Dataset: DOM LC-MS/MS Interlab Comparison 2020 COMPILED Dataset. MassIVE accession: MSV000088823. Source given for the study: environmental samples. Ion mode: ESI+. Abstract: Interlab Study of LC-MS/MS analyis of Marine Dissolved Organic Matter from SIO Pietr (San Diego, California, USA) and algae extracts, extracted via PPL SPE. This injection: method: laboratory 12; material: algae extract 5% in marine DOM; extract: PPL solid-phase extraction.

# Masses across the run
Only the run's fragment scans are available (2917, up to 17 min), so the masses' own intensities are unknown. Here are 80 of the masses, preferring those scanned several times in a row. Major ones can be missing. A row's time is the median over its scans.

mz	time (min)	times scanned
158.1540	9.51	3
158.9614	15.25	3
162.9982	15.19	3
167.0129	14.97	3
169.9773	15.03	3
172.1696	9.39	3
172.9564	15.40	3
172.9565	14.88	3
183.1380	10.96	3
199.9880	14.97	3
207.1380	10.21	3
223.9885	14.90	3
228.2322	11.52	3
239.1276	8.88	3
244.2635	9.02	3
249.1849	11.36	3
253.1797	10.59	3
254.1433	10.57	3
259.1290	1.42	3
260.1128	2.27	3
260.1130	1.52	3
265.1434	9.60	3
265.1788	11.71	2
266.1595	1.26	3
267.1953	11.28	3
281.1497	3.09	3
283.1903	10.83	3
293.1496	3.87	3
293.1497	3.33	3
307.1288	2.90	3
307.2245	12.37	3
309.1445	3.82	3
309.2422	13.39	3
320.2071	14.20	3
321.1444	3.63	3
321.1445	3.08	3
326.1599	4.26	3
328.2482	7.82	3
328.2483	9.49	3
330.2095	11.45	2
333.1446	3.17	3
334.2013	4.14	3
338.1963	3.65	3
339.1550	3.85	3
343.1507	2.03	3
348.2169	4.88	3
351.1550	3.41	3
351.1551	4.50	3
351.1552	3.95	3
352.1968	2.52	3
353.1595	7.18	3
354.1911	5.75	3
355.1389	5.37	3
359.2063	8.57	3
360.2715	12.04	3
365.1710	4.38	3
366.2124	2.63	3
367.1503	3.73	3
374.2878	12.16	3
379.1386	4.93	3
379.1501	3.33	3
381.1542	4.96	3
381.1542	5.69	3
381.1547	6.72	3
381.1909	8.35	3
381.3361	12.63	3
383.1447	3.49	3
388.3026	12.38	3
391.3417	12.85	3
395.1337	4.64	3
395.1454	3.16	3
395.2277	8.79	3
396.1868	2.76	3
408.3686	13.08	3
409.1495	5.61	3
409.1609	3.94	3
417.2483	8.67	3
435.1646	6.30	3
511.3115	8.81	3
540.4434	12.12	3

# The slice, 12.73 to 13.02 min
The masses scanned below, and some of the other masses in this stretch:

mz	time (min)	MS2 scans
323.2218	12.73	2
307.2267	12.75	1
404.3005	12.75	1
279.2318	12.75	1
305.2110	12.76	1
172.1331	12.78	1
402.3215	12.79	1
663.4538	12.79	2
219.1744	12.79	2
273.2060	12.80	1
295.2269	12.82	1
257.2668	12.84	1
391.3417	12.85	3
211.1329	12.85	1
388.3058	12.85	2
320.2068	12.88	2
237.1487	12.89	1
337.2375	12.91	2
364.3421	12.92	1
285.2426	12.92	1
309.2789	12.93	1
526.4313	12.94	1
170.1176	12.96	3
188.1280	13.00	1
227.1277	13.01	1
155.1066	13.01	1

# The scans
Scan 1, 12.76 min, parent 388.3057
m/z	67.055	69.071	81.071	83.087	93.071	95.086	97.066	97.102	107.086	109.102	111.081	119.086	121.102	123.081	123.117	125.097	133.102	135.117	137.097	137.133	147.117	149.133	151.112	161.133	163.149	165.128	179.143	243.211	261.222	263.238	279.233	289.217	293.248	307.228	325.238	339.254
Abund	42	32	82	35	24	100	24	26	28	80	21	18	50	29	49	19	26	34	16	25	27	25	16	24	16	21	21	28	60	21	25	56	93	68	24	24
Ion C21H42NO5+, likely [M+NH4]+ of C21H38O5; structure open.
Peak formulas, by exact mass: 67.055 C5H7+ | 69.071 C5H9+ | 81.071 C6H9+ | 83.087 C6H11+ | 93.071 C7H9+ | 95.086 C7H11+ | 97.066 C6H9O+ | 97.102 C7H13+ | 107.086 C8H11+ | 109.102 C8H13+ | 111.081 C7H11O+ | 119.086 C9H11+ | 123.117 C9H15+ | 125.097 C8H13O+ | 135.117 C10H15+ | 137.097 C9H13O+ | 137.133 C10H17+ | 147.117 C11H15+ | 149.133 C11H17+ | 151.112 C10H15O+ | 161.133 C12H17+ | 163.149 C12H19+ | 165.128 C11H17O+ | 179.143 C12H19O+ | 263.238 C18H31O+ | 279.233 C18H31O2+ | 339.254 C20H35O4+

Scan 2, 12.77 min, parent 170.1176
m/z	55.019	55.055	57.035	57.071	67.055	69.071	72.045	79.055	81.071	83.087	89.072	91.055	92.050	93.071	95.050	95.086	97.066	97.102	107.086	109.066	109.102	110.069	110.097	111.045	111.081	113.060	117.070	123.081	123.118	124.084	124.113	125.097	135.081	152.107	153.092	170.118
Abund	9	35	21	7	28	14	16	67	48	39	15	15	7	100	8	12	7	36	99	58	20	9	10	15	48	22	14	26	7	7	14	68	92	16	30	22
Ion formula C9H16NO2+; adduct and structure open.
Peak formulas, by exact mass: 55.019 C3H3O+ | 55.055 C4H7+ | 57.035 C3H5O+ | 57.071 C4H9+ | 67.055 C5H7+ | 69.071 C5H9+ | 72.045 C3H6NO+ | 79.055 C6H7+ | 81.071 C6H9+ | 83.087 C6H11+ | 91.055 C7H7+ | 92.050 C6H6N+ | 93.071 C7H9+ | 95.050 C6H7O+ | 95.086 C7H11+ | 97.066 C6H9O+ | 97.102 C7H13+ | 107.086 C8H11+ | 109.066 C7H9O+ | 109.102 C8H13+ | 110.097 C7H12N+ | 111.045 C6H7O2+ | 111.081 C7H11O+ | 113.060 C6H9O2+ | 117.070 C9H9+ | 124.113 C8H14N+ | 125.097 C8H13O+ | 152.107 C9H14NO+ | 153.092 C9H13O2+ | 170.118 precursor

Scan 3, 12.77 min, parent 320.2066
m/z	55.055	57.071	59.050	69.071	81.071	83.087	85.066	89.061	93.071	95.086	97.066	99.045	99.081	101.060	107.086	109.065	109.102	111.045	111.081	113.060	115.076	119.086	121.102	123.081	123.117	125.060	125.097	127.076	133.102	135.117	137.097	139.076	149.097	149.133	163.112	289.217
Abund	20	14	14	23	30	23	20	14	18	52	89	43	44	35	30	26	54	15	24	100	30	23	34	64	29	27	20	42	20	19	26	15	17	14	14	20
Ion C15H30NO6+, likely [M+NH4]+ of C15H26O6; structure open.
Candidates for C15H26O6 [M+NH4]+, with the chance of each: 0.21 CC1(C)OCC(C2OC(C)(C)OC2C2COC(C)(C)O2)O1 | 0.79 none of these
Peak formulas, by exact mass: 55.055 C4H7+ | 57.071 C4H9+ | 59.050 C3H7O+ | 69.071 C5H9+ | 81.071 C6H9+ | 83.087 C6H11+ | 85.066 C5H9O+ | 89.061 C4H9O2+ | 93.071 C7H9+ | 95.086 C7H11+ | 97.066 C6H9O+ | 99.045 C5H7O2+ | 99.081 C6H11O+ | 101.060 C5H9O2+ | 107.086 C8H11+ | 109.065 C7H9O+ | 109.102 C8H13+ | 111.045 C6H7O2+ | 111.081 C7H11O+ | 113.060 C6H9O2+ | 115.076 C6H11O2+ | 119.086 C9H11+ | 123.117 C9H15+ | 125.060 C7H9O2+ | 125.097 C8H13O+ | 127.076 C7H11O2+ | 135.117 C10H15+ | 137.097 C9H13O+ | 139.076 C8H11O2+ | 149.097 C10H13O+ | 149.133 C11H17+ | 163.112 C11H15O+

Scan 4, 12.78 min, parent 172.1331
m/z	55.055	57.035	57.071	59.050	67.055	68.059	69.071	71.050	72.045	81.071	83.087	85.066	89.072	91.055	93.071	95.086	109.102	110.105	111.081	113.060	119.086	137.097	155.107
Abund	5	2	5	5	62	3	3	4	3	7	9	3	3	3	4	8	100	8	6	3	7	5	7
Ion formula C9H18NO2+; adduct and structure open.
Peak formulas, by exact mass: 55.055 C4H7+ | 57.071 C4H9+ | 59.050 C3H7O+ | 67.055 C5H7+ | 81.071 C6H9+ | 83.087 C6H11+ | 95.086 C7H11+ | 109.102 C8H13+ | 111.081 C7H11O+ | 119.086 C9H11+ | 137.097 C9H13O+ | 155.107 C9H15O2+

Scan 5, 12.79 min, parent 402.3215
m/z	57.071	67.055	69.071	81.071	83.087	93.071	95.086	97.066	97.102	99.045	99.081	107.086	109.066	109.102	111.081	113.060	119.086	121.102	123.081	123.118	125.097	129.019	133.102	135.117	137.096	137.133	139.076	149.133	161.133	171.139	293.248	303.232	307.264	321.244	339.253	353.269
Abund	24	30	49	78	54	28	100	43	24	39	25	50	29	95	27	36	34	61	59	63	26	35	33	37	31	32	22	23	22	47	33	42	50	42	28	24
Ion C22H44NO5+, likely [M+NH4]+ of C22H40O5; structure open.
Peak formulas, by exact mass: 57.071 C4H9+ | 67.055 C5H7+ | 69.071 C5H9+ | 81.071 C6H9+ | 83.087 C6H11+ | 93.071 C7H9+ | 95.086 C7H11+ | 97.066 C6H9O+ | 97.102 C7H13+ | 99.045 C5H7O2+ | 99.081 C6H11O+ | 107.086 C8H11+ | 109.066 C7H9O+ | 109.102 C8H13+ | 111.081 C7H11O+ | 113.060 C6H9O2+ | 119.086 C9H11+ | 123.118 C9H15+ | 125.097 C8H13O+ | 129.019 C5H5O4+ | 135.117 C10H15+ | 137.096 C9H13O+ | 137.133 C10H17+ | 139.076 C8H11O2+ | 149.133 C11H17+ | 161.133 C12H17+ | 171.139 C10H19O2+

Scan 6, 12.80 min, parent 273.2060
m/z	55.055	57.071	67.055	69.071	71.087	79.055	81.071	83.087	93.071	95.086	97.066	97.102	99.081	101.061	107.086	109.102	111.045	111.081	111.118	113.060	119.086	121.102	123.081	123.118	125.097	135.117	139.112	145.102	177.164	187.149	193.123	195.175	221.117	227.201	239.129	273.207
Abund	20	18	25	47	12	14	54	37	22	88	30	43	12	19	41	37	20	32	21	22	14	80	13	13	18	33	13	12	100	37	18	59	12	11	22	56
Ion C15H29O4+, likely [M+H]+ of C15H28O4; structure open.
Candidates for C15H28O4 [M+H]+, with the chance of each: 0.43 14-methoxy-14-oxotetradecanoic acid, COC(=O)CCCCCCCCCCCCC(=O)O | 0.06 Pentadecanedioic acid, O=C(O)CCCCCCCCCCCCCC(=O)O | 0.51 none of these
Peak formulas, by exact mass: 55.055 C4H7+ | 57.071 C4H9+ | 67.055 C5H7+ | 69.071 C5H9+ | 71.087 C5H11+ | 79.055 C6H7+ | 81.071 C6H9+ | 83.087 C6H11+ | 93.071 C7H9+ | 95.086 C7H11+ | 97.066 C6H9O+ | 97.102 C7H13+ | 99.081 C6H11O+ | 101.061 C5H9O2+ | 107.086 C8H11+ | 109.102 C8H13+ | 111.045 C6H7O2+ | 111.081 C7H11O+ | 111.118 C8H15+ | 113.060 C6H9O2+ | 119.086 C9H11+ | 123.118 C9H15+ | 125.097 C8H13O+ | 135.117 C10H15+ | 139.112 C9H15O+ | 177.164 C13H21+ | 187.149 C14H19+ | 193.123 C12H17O2+ | 195.175 C13H23O+ | 273.207 precursor

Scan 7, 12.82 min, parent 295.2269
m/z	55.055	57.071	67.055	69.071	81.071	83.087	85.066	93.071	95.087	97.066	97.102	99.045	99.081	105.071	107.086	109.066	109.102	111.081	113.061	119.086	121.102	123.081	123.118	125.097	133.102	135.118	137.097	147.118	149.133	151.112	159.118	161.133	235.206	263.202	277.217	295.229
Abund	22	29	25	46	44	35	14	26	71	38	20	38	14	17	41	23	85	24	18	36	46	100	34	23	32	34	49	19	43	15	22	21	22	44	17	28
Ion formula C18H31O3+; adduct and structure open.
Peak formulas, by exact mass: 55.055 C4H7+ | 57.071 C4H9+ | 67.055 C5H7+ | 69.071 C5H9+ | 81.071 C6H9+ | 83.087 C6H11+ | 85.066 C5H9O+ | 93.071 C7H9+ | 95.087 C7H11+ | 97.066 C6H9O+ | 97.102 C7H13+ | 99.045 C5H7O2+ | 99.081 C6H11O+ | 105.071 C8H9+ | 107.086 C8H11+ | 109.066 C7H9O+ | 109.102 C8H13+ | 111.081 C7H11O+ | 113.061 C6H9O2+ | 119.086 C9H11+ | 123.118 C9H15+ | 125.097 C8H13O+ | 135.118 C10H15+ | 137.097 C9H13O+ | 147.118 C11H15+ | 149.133 C11H17+ | 151.112 C10H15O+ | 159.118 C12H15+ | 161.133 C12H17+ | 235.206 C16H27O+ | 263.202 C17H27O2+ | 277.217 C18H29O2+ | 295.229 precursor

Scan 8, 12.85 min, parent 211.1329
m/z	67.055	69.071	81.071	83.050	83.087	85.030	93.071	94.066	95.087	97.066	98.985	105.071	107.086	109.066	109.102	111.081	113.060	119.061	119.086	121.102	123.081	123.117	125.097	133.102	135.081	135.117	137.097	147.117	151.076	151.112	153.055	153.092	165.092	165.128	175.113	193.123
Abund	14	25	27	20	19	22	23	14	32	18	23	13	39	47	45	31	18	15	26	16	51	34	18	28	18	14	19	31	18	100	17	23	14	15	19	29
Ion C12H19O3+, likely [M+H]+ of C12H18O3; structure open.
Peak formulas, by exact mass: 67.055 C5H7+ | 69.071 C5H9+ | 81.071 C6H9+ | 83.050 C5H7O+ | 83.087 C6H11+ | 85.030 C4H5O2+ | 93.071 C7H9+ | 95.087 C7H11+ | 97.066 C6H9O+ | 105.071 C8H9+ | 107.086 C8H11+ | 109.066 C7H9O+ | 109.102 C8H13+ | 111.081 C7H11O+ | 113.060 C6H9O2+ | 119.086 C9H11+ | 123.117 C9H15+ | 125.097 C8H13O+ | 135.117 C10H15+ | 137.097 C9H13O+ | 147.117 C11H15+ | 151.076 C9H11O2+ | 151.112 C10H15O+ | 153.055 C8H9O3+ | 153.092 C9H13O2+ | 165.092 C10H13O2+ | 165.128 C11H17O+ | 175.113 C12H15O+ | 193.123 C12H17O2+

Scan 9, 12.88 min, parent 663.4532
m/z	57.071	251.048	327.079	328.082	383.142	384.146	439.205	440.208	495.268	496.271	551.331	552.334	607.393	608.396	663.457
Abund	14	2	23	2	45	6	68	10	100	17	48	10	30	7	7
C42H63O4P, seen as [M+H]+. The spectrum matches Tris(2,4-di-tert-butylphenyl)phosphate, CC(C)(C)c1ccc(OP(=O)(Oc2ccc(C(C)(C)C)cc2C(C)(C)C)Oc2ccc(C(C)(C)C)cc2C(C)(C)C)c(C(C)(C)C)c1 (MSI level 2). Stereochemistry is not determined.
Peak formulas, by exact mass: 495.268 C30H40O4P+ | 551.331 C34H48O4P+ | 663.457 precursor

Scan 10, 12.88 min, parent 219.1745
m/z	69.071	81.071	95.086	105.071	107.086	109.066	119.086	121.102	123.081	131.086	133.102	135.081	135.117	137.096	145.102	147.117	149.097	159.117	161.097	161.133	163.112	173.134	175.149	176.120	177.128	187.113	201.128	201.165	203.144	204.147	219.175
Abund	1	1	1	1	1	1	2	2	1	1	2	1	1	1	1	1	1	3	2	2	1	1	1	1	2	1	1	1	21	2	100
Ion formula C15H23O+; adduct and structure open.
Peak formulas, by exact mass: 105.071 C8H9+ | 107.086 C8H11+ | 119.086 C9H11+ | 149.097 C10H13O+ | 159.117 C12H15+ | 161.097 C11H13O+ | 161.133 C12H17+ | 175.149 C13H19+ | 177.128 C12H17O+ | 203.144 C14H19O+ | 219.175 precursor

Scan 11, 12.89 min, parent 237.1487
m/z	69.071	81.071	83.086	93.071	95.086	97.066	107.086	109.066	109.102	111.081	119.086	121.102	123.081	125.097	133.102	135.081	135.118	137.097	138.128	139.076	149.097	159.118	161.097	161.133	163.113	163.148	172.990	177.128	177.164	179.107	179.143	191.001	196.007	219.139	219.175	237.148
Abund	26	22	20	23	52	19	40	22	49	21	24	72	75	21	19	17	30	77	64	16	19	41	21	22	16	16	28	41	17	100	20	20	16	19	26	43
Ion C14H21O3+, likely [M+H]+ of C14H20O3; structure open.
Peak formulas, by exact mass: 69.071 C5H9+ | 81.071 C6H9+ | 83.086 C6H11+ | 93.071 C7H9+ | 95.086 C7H11+ | 97.066 C6H9O+ | 107.086 C8H11+ | 109.066 C7H9O+ | 109.102 C8H13+ | 111.081 C7H11O+ | 119.086 C9H11+ | 125.097 C8H13O+ | 135.118 C10H15+ | 137.097 C9H13O+ | 139.076 C8H11O2+ | 149.097 C10H13O+ | 159.118 C12H15+ | 161.097 C11H13O+ | 161.133 C12H17+ | 163.113 C11H15O+ | 163.148 C12H19+ | 177.128 C12H17O+ | 179.107 C11H15O2+ | 219.139 C14H19O2+ | 237.148 precursor

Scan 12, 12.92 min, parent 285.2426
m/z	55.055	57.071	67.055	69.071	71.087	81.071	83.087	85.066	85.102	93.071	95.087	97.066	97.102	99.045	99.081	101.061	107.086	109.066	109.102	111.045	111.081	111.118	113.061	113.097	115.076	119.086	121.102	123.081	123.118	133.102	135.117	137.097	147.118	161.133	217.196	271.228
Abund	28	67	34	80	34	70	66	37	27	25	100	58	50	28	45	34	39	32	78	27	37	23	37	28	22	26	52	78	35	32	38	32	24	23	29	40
Ion C17H33O3+, likely [M+H]+ of C17H32O3; structure open.
Peak formulas, by exact mass: 55.055 C4H7+ | 57.071 C4H9+ | 67.055 C5H7+ | 69.071 C5H9+ | 71.087 C5H11+ | 81.071 C6H9+ | 83.087 C6H11+ | 85.066 C5H9O+ | 85.102 C6H13+ | 93.071 C7H9+ | 95.087 C7H11+ | 97.066 C6H9O+ | 97.102 C7H13+ | 99.045 C5H7O2+ | 99.081 C6H11O+ | 101.061 C5H9O2+ | 107.086 C8H11+ | 109.066 C7H9O+ | 109.102 C8H13+ | 111.045 C6H7O2+ | 111.081 C7H11O+ | 111.118 C8H15+ | 113.061 C6H9O2+ | 113.097 C7H13O+ | 115.076 C6H11O2+ | 119.086 C9H11+ | 123.118 C9H15+ | 135.117 C10H15+ | 137.097 C9H13O+ | 147.118 C11H15+ | 217.196 C16H25+ | 271.228 C16H31O3+

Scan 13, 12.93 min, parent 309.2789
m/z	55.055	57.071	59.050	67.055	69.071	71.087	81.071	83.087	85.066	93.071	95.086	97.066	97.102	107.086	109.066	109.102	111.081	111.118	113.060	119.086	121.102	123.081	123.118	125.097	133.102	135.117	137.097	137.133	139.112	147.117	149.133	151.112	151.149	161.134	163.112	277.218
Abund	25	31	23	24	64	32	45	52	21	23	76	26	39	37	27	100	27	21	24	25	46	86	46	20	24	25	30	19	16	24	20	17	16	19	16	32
Ion formula C20H37O2+; adduct and structure open.
Peak formulas, by exact mass: 55.055 C4H7+ | 57.071 C4H9+ | 59.050 C3H7O+ | 67.055 C5H7+ | 69.071 C5H9+ | 71.087 C5H11+ | 81.071 C6H9+ | 83.087 C6H11+ | 85.066 C5H9O+ | 93.071 C7H9+ | 95.086 C7H11+ | 97.066 C6H9O+ | 97.102 C7H13+ | 107.086 C8H11+ | 109.066 C7H9O+ | 109.102 C8H13+ | 111.081 C7H11O+ | 111.118 C8H15+ | 113.060 C6H9O2+ | 119.086 C9H11+ | 123.118 C9H15+ | 125.097 C8H13O+ | 135.117 C10H15+ | 137.097 C9H13O+ | 137.133 C10H17+ | 139.112 C9H15O+ | 147.117 C11H15+ | 149.133 C11H17+ | 151.112 C10H15O+ | 151.149 C11H19+ | 161.134 C12H17+ | 163.112 C11H15O+

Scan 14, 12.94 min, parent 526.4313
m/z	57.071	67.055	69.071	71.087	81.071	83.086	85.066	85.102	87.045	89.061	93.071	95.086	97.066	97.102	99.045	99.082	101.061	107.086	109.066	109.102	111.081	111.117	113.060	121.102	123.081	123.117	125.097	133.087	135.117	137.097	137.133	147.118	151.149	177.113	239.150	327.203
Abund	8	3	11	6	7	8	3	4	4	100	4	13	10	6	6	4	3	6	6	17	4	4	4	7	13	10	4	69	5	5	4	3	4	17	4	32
Ion C27H60NO8+, likely [M+NH4]+ of C27H56O8; structure open.
Candidates for C27H56O8 [M+NH4]+, with the chance of each: 0.16 CCCCCCCCCCCCCOCCOCCOCCOCCOCCOCCOCCO | 0.06 CC(C)CCCCCCCCCCOCCOCCOCCOCCOCCOCCOCCO | 0.78 none of these
Peak formulas, by exact mass: 57.071 C4H9+ | 69.071 C5H9+ | 71.087 C5H11+ | 81.071 C6H9+ | 83.086 C6H11+ | 85.102 C6H13+ | 87.045 C4H7O2+ | 93.071 C7H9+ | 95.086 C7H11+ | 97.066 C6H9O+ | 97.102 C7H13+ | 99.045 C5H7O2+ | 99.082 C6H11O+ | 107.086 C8H11+ | 109.066 C7H9O+ | 109.102 C8H13+ | 111.081 C7H11O+ | 111.117 C8H15+ | 113.060 C6H9O2+ | 123.117 C9H15+ | 125.097 C8H13O+ | 135.117 C10H15+ | 137.097 C9H13O+ | 137.133 C10H17+ | 151.149 C11H19+

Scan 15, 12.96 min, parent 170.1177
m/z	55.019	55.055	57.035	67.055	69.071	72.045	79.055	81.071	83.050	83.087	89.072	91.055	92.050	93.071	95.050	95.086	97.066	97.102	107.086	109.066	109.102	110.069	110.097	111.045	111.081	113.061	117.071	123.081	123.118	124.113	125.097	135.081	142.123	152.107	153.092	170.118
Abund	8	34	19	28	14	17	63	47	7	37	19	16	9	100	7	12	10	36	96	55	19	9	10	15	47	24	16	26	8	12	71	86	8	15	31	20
Ion formula C9H16NO2+; adduct and structure open.
Peak formulas, by exact mass: 55.019 C3H3O+ | 55.055 C4H7+ | 57.035 C3H5O+ | 67.055 C5H7+ | 69.071 C5H9+ | 72.045 C3H6NO+ | 79.055 C6H7+ | 81.071 C6H9+ | 83.050 C5H7O+ | 83.087 C6H11+ | 91.055 C7H7+ | 92.050 C6H6N+ | 93.071 C7H9+ | 95.050 C6H7O+ | 95.086 C7H11+ | 97.066 C6H9O+ | 97.102 C7H13+ | 107.086 C8H11+ | 109.066 C7H9O+ | 109.102 C8H13+ | 110.097 C7H12N+ | 111.045 C6H7O2+ | 111.081 C7H11O+ | 113.061 C6H9O2+ | 117.071 C9H9+ | 124.113 C8H14N+ | 125.097 C8H13O+ | 142.123 C8H16NO+ | 152.107 C9H14NO+ | 153.092 C9H13O2+ | 170.118 precursor

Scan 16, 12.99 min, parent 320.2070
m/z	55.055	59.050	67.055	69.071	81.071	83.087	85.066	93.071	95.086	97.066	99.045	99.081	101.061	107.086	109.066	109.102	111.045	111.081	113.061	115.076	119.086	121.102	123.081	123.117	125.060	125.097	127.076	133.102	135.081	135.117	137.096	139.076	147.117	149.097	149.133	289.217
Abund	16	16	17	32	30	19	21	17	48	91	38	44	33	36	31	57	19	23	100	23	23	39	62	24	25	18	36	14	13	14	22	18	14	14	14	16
Ion C15H30NO6+, likely [M+NH4]+ of C15H26O6; structure open.
Candidates for C15H26O6 [M+NH4]+, with the chance of each: 0.21 CC1(C)OCC(C2OC(C)(C)OC2C2COC(C)(C)O2)O1 | 0.79 none of these
Peak formulas, by exact mass: 55.055 C4H7+ | 59.050 C3H7O+ | 67.055 C5H7+ | 69.071 C5H9+ | 81.071 C6H9+ | 83.087 C6H11+ | 85.066 C5H9O+ | 93.071 C7H9+ | 95.086 C7H11+ | 97.066 C6H9O+ | 99.045 C5H7O2+ | 99.081 C6H11O+ | 101.061 C5H9O2+ | 107.086 C8H11+ | 109.066 C7H9O+ | 109.102 C8H13+ | 111.045 C6H7O2+ | 111.081 C7H11O+ | 113.061 C6H9O2+ | 115.076 C6H11O2+ | 119.086 C9H11+ | 123.117 C9H15+ | 125.060 C7H9O2+ | 125.097 C8H13O+ | 127.076 C7H11O2+ | 135.117 C10H15+ | 137.096 C9H13O+ | 139.076 C8H11O2+ | 147.117 C11H15+ | 149.097 C10H13O+ | 149.133 C11H17+

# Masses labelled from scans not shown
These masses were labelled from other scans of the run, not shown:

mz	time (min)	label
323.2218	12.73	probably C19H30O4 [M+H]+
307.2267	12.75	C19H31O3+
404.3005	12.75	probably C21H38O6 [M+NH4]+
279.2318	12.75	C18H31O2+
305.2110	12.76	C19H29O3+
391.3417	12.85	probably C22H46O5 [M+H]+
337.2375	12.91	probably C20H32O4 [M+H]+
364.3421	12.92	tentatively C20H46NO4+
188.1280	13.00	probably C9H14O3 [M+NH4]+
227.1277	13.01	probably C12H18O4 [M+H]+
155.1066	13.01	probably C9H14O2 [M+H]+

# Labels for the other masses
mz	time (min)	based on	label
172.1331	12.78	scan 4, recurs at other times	C9H18NO2+ (perhaps background, or a peak's tail)
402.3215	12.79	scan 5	probably C22H40O5 [M+NH4]+
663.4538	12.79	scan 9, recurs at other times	putatively Tris(2,4-di-tert-butylphenyl)phosphate, C42H63O4P [M+H]+, usually a lab contaminant (perhaps background, or a peak's tail)
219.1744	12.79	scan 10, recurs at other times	C15H23O+ (perhaps background, or a peak's tail)
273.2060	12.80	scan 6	probably C15H28O4 [M+H]+
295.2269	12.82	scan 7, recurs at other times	C18H31O3+ (perhaps background, or a peak's tail)
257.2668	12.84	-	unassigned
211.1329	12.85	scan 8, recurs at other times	probably C12H18O3 [M+H]+ (perhaps background, or a peak's tail)
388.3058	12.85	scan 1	probably C21H38O5 [M+NH4]+
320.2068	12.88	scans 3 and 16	probably C15H26O6 [M+NH4]+
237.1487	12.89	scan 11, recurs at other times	probably C14H20O3 [M+H]+ (perhaps background, or a peak's tail)
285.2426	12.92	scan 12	probably C17H32O3 [M+H]+
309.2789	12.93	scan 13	C20H37O2+
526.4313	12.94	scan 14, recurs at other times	probably C27H56O8 [M+NH4]+ (perhaps background, or a peak's tail)
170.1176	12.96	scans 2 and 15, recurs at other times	C9H16NO2+ (perhaps background, or a peak's tail)